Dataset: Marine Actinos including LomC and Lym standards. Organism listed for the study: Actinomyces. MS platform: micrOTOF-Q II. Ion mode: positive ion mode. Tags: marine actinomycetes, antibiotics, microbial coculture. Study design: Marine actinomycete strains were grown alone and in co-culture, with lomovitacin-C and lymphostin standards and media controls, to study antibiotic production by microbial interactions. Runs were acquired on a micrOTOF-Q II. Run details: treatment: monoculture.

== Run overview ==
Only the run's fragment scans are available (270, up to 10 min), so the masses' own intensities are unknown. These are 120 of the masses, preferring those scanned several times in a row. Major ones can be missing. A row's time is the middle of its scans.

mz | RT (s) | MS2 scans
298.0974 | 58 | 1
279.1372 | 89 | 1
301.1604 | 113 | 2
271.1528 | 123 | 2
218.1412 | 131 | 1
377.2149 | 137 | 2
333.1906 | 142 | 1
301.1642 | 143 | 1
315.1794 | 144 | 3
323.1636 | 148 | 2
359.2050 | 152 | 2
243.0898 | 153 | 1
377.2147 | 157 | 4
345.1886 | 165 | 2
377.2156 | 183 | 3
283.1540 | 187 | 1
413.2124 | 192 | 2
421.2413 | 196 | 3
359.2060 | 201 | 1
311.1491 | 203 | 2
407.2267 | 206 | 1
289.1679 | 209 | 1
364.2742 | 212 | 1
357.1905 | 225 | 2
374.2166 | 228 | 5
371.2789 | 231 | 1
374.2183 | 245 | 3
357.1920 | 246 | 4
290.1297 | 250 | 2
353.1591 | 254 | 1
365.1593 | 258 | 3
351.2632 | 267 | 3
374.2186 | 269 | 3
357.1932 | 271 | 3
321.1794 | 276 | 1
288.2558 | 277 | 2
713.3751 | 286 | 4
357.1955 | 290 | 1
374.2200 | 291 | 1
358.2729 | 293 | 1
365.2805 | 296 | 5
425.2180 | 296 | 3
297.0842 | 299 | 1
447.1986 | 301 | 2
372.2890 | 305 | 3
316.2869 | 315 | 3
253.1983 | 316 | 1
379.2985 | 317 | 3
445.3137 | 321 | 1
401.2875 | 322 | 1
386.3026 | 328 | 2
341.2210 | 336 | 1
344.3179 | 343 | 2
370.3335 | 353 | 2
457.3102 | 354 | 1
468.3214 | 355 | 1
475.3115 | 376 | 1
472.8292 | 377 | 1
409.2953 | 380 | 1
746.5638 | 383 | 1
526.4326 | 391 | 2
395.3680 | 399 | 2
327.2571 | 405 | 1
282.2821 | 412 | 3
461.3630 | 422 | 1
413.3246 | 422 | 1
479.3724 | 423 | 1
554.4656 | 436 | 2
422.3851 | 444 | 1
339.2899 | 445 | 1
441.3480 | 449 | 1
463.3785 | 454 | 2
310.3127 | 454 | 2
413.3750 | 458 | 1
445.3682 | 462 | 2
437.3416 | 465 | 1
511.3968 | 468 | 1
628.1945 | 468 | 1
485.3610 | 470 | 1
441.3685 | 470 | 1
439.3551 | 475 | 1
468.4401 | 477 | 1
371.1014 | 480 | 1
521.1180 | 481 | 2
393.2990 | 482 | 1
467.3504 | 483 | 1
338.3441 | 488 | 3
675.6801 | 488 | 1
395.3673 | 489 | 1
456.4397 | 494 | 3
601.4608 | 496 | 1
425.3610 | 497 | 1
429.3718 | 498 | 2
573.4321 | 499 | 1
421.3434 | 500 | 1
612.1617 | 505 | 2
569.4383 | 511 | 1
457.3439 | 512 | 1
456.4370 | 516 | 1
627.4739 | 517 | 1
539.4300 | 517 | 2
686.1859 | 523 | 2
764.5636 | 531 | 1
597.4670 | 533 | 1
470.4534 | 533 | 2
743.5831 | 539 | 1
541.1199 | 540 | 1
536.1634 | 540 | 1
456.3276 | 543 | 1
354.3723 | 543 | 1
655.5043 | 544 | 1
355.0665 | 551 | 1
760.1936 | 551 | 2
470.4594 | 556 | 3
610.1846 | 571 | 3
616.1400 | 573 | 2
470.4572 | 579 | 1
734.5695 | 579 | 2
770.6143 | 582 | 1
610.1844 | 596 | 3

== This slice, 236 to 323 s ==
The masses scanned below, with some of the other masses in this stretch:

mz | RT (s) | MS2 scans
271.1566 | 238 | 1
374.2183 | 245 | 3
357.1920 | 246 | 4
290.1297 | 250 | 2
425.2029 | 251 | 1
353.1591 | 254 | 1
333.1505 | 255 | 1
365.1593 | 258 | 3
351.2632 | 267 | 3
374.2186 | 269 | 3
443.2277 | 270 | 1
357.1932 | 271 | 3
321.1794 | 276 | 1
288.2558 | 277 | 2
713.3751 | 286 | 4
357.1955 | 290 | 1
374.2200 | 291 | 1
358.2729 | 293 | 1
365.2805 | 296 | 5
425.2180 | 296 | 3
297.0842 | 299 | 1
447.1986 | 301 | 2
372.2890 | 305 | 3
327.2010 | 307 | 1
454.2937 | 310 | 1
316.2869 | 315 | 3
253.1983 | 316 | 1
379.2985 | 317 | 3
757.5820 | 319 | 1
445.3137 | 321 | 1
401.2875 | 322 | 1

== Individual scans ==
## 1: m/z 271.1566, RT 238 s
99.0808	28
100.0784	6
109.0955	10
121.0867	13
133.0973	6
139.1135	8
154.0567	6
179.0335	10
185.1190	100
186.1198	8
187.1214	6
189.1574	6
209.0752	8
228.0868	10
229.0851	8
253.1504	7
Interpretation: Low-mass fragments fit 139.1135 C9H15O+. Ranked ion formulas (unconfirmed): C14H23O5+, score 0.21. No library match.

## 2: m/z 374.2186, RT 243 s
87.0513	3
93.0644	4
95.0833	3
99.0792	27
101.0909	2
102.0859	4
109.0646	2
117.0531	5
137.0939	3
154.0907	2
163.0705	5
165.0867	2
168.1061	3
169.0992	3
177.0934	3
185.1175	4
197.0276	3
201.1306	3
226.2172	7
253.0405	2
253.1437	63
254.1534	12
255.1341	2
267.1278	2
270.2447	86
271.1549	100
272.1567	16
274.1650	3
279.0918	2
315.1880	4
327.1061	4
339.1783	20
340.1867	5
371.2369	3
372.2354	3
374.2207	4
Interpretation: Tentative composition C18H32NO7+. Confidence 0.66.
Annotated peaks: 99.0792 = C6H11O+; 117.0531 = C5H9O3+; 226.2172 = C14H28NO+; 253.1437 = C14H21O4+; 254.1534 = C17H20NO+; 271.1549 = C14H23O5+; 339.1783 = C18H27O6+ (loss of H2O + NH3); 374.2207 = C18H32NO7+ precursor

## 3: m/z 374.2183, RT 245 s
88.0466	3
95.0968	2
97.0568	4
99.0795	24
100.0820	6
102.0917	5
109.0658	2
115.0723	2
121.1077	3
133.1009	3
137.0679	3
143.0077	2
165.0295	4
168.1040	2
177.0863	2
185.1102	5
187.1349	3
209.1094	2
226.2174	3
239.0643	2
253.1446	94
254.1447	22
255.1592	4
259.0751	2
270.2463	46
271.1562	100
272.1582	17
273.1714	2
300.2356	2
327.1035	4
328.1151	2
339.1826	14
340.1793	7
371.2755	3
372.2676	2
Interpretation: Tentative composition C18H32NO7+. Confidence 0.66.
Annotated peaks: 99.0795 = C6H11O+; 253.1446 = C14H21O4+; 255.1592 = C14H23O4+; 271.1562 = C14H23O5+; 339.1826 = C18H27O6+ (loss of H2O + NH3); 340.1793 = C17H26NO6+

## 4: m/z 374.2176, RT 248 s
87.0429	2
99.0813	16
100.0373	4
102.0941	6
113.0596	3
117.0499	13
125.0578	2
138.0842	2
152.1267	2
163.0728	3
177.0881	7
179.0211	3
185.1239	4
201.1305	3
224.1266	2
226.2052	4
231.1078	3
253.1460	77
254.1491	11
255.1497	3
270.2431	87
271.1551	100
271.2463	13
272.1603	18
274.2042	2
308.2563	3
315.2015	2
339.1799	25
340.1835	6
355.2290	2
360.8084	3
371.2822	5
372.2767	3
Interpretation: Tentative composition C18H32NO7+. Confidence 0.66.
Annotated peaks: 99.0813 = C6H11O+; 271.1551 = C14H23O5+; 339.1799 = C18H27O6+ (loss of H2O + NH3)

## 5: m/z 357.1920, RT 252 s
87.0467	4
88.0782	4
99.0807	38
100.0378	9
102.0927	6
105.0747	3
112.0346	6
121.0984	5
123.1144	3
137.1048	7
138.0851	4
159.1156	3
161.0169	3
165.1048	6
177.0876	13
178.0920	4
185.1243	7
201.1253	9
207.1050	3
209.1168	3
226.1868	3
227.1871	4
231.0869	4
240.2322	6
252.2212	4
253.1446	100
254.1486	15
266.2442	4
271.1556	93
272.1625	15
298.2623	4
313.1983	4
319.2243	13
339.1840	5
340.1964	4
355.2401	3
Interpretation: Ranked ion formulas (unconfirmed): C17H30N2O4P+, score 0.09. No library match.

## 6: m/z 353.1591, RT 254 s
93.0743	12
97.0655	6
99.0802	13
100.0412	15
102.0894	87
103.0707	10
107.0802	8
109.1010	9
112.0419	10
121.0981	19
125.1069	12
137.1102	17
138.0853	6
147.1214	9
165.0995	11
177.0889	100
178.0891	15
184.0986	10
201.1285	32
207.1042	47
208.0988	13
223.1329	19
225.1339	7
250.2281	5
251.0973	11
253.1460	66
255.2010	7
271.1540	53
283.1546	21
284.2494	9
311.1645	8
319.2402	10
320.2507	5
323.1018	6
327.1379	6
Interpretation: Low-mass fragments fit 107.0802 C3H11N2O2+, 100.0412 C4H6NO2+. No formula scored well. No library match.

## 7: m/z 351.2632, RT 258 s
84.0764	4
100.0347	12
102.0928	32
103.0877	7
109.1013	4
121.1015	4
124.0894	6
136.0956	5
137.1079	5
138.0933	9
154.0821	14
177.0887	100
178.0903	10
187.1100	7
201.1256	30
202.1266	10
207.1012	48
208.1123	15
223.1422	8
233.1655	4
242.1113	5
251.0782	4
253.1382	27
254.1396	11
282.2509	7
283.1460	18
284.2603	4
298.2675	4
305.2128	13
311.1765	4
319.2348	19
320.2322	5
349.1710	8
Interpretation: Mass differences fit CH4O to 319.2348. Low-mass fragments fit 138.0933 C8H12NO+, 136.0956 C5H14NO3+, 103.0877 C4H11N2O+. No formula scored well. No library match.

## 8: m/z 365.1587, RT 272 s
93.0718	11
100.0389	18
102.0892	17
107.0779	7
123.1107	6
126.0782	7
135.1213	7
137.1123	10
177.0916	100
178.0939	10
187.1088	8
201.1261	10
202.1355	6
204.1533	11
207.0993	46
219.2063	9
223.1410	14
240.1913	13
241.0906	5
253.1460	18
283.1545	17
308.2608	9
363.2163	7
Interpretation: Low-mass fragments fit 93.0718 C7H9+. No formula scored well. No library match.

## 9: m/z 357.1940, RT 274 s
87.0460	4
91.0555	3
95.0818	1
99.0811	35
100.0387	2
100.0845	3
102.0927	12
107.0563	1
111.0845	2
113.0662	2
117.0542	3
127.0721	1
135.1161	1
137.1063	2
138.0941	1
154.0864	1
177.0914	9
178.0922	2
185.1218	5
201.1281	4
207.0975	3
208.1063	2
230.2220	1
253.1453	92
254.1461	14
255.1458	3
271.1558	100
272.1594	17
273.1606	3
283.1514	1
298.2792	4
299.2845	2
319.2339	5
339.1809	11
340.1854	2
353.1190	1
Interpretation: Mass differences fit H2O to 339.1809. Ranked ion formulas (unconfirmed): C17H30N2O4P+, score 0.25. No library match.

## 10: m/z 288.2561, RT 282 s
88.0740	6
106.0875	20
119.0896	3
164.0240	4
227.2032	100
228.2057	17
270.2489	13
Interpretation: [M+H]+ of C16H33NO3; a weak lead is Lauryl diethanolamide, CCCCCCCCCCCC(=O)N(CCO)CCO or something close to it. Confidence 0.56.
Annotated peaks: 88.0740 = C4H10NO+; 106.0875 = C4H12NO2+; 227.2032 = C14H27O2+ (loss of C2H7NO)

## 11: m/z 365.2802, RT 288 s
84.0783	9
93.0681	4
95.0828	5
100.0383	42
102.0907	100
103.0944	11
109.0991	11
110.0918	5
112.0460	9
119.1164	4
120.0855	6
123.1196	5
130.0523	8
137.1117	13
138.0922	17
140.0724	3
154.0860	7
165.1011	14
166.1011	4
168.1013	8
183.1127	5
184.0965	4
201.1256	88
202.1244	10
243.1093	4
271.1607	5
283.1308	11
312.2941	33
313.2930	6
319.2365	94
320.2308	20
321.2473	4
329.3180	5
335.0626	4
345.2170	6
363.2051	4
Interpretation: Mass differences fit C2H6O to 319.2365. Ranked ion formulas (unconfirmed): C21H37N2O3+, score 0.17. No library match.

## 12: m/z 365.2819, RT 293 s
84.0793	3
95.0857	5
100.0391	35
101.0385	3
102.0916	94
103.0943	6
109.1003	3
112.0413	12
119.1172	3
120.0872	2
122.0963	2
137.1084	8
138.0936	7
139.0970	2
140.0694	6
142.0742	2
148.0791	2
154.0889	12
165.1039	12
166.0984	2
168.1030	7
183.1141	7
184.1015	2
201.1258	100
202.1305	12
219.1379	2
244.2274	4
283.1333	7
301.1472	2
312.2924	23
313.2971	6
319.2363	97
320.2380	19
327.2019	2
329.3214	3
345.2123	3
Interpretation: Mass differences fit C2H6O to 319.2363. Ranked ion formulas (unconfirmed): C21H37N2O3+, score 0.52. If right, neutral C21H36N2O3, [M+H]+. Under C21H37N2O3+: peaks explained: 319.2363 C19H31N2O2+, 201.1258 C9H17N2O3+, 183.1141 C9H15N2O2+, 168.1030 C9H14NO2+, 165.1039 C9H13N2O+, 140.0694 C7H10NO2+, 137.1084 C8H13N2+, 112.0413 C5H6NO2+, 102.0916 C5H12NO+, 100.0391 C4H6NO2+, 95.0857 C7H11+. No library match.

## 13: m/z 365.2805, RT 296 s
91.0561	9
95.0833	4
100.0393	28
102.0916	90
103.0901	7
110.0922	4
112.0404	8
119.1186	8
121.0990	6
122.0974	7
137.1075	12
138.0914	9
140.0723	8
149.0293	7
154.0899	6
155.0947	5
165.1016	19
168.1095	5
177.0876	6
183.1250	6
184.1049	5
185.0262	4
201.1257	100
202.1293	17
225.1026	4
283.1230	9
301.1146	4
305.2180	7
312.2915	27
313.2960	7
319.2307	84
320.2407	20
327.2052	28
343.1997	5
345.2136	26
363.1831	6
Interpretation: Low-mass fragments fit 140.0723 C7H10NO2+, 122.0974 C8H12N+, 119.1186 C5H15N2O+, 112.0404 C5H6NO2+. Ranked ion formulas (unconfirmed): C21H37N2O3+, score 0.26. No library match.

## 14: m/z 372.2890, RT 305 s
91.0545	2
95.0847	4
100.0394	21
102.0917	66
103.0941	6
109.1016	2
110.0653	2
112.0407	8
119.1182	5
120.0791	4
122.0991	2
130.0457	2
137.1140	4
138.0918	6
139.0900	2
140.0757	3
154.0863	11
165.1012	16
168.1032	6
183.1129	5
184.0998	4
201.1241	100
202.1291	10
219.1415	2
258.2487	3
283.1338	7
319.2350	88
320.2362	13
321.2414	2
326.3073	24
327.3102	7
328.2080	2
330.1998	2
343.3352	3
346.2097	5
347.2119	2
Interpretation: Tentative composition C19H38N3O4+. Confidence 0.56.
Annotated peaks: 95.0847 = C7H11+; 100.0394 = C4H6NO2+; 102.0917 = C5H12NO+; 112.0407 = C5H6NO2+; 119.1182 = C5H15N2O+; 138.0918 = C8H12NO+; 154.0863 = C8H12NO2+; 165.1012 = C9H13N2O+; 168.1032 = C9H14NO2+; 183.1129 = C9H15N2O2+; 201.1241 = C9H17N2O3+; 319.2350 = C19H31N2O2+ (loss of 2 H2O + NH3)

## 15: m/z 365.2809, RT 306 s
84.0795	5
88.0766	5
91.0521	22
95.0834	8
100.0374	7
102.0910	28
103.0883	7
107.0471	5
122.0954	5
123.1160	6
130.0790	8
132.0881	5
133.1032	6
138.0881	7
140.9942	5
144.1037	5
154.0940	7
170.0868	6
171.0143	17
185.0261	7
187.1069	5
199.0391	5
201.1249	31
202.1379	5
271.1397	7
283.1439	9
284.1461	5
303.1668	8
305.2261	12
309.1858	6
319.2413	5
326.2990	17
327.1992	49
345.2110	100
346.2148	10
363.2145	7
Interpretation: Low-mass fragments fit 103.0883 C4H11N2O+, 88.0766 C4H10NO+. No formula scored well. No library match.

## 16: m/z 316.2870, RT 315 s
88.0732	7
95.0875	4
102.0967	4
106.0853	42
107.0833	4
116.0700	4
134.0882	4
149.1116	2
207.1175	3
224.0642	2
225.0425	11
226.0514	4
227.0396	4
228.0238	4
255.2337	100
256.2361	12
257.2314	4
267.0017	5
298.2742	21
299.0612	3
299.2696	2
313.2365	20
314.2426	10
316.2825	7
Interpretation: Mass differences fit H2O to 298.2742. Ranked ion formulas (unconfirmed): C18H38NO3+, score 0.83. If right, neutral C18H37NO3, [M+H]+. Under C18H38NO3+: assigned ions: 298.2742 C18H36NO2+, 255.2337 C16H31O2+, 116.0700 C5H10NO2+, 106.0853 C4H12NO2+, 95.0875 C7H11+. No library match.

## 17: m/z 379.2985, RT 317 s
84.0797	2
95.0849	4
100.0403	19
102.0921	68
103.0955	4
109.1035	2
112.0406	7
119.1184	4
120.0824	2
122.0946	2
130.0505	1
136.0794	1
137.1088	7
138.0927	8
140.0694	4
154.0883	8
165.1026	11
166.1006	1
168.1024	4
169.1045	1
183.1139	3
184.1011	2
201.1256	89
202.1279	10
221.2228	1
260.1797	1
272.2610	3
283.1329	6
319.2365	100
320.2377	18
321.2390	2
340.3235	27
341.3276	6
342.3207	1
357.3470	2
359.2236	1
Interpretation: Ranked ion formulas (unconfirmed): C22H39N2O3+, score 0.54. If right, neutral C22H38N2O3, [M+H]+. Under C22H39N2O3+: fragments: 319.2365 C19H31N2O2+, 168.1024 C9H14NO2+, 165.1026 C9H13N2O+, 154.0883 C8H12NO2+, 138.0927 C8H12NO+, 137.1088 C8H13N2+, 112.0406 C5H6NO2+, 102.0921 C5H12NO+, 100.0403 C4H6NO2+. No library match.

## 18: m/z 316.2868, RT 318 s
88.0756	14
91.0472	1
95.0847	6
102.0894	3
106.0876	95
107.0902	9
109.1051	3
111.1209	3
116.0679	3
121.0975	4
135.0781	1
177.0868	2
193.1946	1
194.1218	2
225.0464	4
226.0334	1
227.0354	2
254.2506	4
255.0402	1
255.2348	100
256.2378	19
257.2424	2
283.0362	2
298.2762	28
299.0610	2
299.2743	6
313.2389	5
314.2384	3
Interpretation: Likely N,N-bis(2-hydroxyethyl)tetradecanamide, CCCCCCCCCCCCCC(=O)N(CCO)CCO or a close isomer (C18H37NO3, [M+H]+). Confidence 0.73.
Annotated peaks: 88.0756 = C4H10NO+; 95.0847 = C7H11+; 106.0876 = C4H12NO2+; 255.2348 = C16H31O2+ (loss of C2H7NO); 298.2762 = C18H36NO2+ (loss of H2O)

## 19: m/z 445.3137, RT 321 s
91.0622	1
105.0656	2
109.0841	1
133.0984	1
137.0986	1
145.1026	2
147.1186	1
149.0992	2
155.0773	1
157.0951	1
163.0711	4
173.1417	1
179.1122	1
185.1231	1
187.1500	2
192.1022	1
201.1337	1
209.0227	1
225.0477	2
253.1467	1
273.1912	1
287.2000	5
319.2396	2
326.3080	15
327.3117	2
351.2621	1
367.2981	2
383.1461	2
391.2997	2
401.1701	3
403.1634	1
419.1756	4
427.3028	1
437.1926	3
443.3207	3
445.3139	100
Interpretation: Ranked ion formulas (unconfirmed): C23H45N2O4S+, score 0.10. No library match.

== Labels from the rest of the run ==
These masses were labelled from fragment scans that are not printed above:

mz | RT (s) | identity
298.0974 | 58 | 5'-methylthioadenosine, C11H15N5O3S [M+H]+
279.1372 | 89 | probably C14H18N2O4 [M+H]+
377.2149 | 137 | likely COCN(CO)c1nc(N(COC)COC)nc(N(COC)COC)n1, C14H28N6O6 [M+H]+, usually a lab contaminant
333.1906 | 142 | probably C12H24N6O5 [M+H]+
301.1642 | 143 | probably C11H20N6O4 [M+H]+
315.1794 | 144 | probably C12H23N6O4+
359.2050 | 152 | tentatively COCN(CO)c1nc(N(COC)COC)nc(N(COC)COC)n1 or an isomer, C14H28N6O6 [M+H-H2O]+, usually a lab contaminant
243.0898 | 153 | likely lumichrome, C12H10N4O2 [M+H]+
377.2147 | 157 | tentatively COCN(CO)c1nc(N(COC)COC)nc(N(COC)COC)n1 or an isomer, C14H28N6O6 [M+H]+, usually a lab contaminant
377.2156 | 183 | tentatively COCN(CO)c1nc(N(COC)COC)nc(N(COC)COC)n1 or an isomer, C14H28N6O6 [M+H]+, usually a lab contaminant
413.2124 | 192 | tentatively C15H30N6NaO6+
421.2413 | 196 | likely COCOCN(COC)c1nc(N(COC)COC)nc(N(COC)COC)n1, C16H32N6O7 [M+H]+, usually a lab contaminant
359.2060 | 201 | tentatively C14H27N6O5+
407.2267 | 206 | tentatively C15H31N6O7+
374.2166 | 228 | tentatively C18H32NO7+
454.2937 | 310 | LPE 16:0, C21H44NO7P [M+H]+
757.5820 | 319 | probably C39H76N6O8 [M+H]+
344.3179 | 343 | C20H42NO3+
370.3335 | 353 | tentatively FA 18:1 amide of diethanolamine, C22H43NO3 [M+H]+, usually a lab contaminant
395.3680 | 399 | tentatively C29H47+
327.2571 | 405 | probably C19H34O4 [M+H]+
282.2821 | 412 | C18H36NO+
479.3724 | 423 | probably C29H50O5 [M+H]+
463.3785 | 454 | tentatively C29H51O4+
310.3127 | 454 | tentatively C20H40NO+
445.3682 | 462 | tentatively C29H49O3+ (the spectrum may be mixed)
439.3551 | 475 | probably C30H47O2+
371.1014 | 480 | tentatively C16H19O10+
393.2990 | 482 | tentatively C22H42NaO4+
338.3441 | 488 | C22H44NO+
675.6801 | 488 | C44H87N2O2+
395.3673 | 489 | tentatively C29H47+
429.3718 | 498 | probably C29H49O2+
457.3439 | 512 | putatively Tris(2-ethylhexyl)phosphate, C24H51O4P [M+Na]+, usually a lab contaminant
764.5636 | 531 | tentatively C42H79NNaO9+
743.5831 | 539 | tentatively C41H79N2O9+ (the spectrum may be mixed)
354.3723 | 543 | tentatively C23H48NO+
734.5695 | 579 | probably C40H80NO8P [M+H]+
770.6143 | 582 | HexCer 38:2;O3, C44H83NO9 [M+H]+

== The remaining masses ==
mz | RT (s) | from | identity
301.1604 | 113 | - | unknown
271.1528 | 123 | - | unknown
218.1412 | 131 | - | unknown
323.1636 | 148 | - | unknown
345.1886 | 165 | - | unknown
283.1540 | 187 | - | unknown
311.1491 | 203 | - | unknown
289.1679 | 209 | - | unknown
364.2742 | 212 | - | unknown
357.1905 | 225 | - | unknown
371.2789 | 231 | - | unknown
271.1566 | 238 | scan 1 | unknown
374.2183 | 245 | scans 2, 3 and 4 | tentatively C18H32NO7+
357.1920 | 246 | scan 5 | unknown
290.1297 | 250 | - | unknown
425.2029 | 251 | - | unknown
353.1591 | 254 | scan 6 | unknown
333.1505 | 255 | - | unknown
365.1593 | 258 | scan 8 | unknown
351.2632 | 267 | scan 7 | unknown
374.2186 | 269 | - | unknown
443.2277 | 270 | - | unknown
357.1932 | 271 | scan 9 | unknown
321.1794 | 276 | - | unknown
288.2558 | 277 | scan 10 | tentatively Lauryl diethanolamide or an isomer, C16H33NO3 [M+H]+, usually a lab contaminant
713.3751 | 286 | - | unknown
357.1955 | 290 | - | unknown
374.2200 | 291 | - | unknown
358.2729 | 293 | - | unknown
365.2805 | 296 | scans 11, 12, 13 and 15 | unknown
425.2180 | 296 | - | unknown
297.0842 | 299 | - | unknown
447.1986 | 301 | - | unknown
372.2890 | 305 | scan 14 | tentatively C19H38N3O4+
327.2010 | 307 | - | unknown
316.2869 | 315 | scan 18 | likely N,N-bis(2-hydroxyethyl)tetradecanamide or an isomer, C18H37NO3 [M+H]+, usually a lab contaminant
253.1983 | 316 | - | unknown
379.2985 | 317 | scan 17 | unknown
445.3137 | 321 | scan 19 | unknown
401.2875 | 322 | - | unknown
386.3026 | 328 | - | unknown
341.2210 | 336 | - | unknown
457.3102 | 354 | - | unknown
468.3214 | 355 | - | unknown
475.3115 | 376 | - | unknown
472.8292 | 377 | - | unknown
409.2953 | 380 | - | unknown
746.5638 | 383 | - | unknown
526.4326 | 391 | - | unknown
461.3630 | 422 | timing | probably [M+H-H2O]+ of the molecule that gives 479.3724 (C29H50O5)
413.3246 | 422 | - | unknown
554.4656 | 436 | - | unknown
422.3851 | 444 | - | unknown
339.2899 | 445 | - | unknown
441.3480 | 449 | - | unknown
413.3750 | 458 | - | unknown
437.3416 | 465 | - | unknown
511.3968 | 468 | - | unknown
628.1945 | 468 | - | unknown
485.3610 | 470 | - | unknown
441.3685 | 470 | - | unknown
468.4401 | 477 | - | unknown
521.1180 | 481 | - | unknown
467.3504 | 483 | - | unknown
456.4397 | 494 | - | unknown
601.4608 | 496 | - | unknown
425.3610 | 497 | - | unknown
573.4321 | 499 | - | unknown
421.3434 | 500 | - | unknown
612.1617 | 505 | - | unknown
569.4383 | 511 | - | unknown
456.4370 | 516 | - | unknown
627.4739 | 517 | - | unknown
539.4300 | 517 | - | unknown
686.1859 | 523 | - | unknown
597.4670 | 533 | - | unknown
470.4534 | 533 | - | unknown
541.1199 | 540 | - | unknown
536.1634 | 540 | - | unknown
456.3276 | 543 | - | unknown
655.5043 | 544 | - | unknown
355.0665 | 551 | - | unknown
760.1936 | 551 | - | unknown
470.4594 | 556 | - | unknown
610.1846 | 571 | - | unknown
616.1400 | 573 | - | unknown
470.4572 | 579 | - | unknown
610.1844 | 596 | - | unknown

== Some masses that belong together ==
- At 423 s, 2 masses probably come from one molecule, C29H50O5: 479.3724 [M+H]+ and 461.3630 [M+H-H2O]+.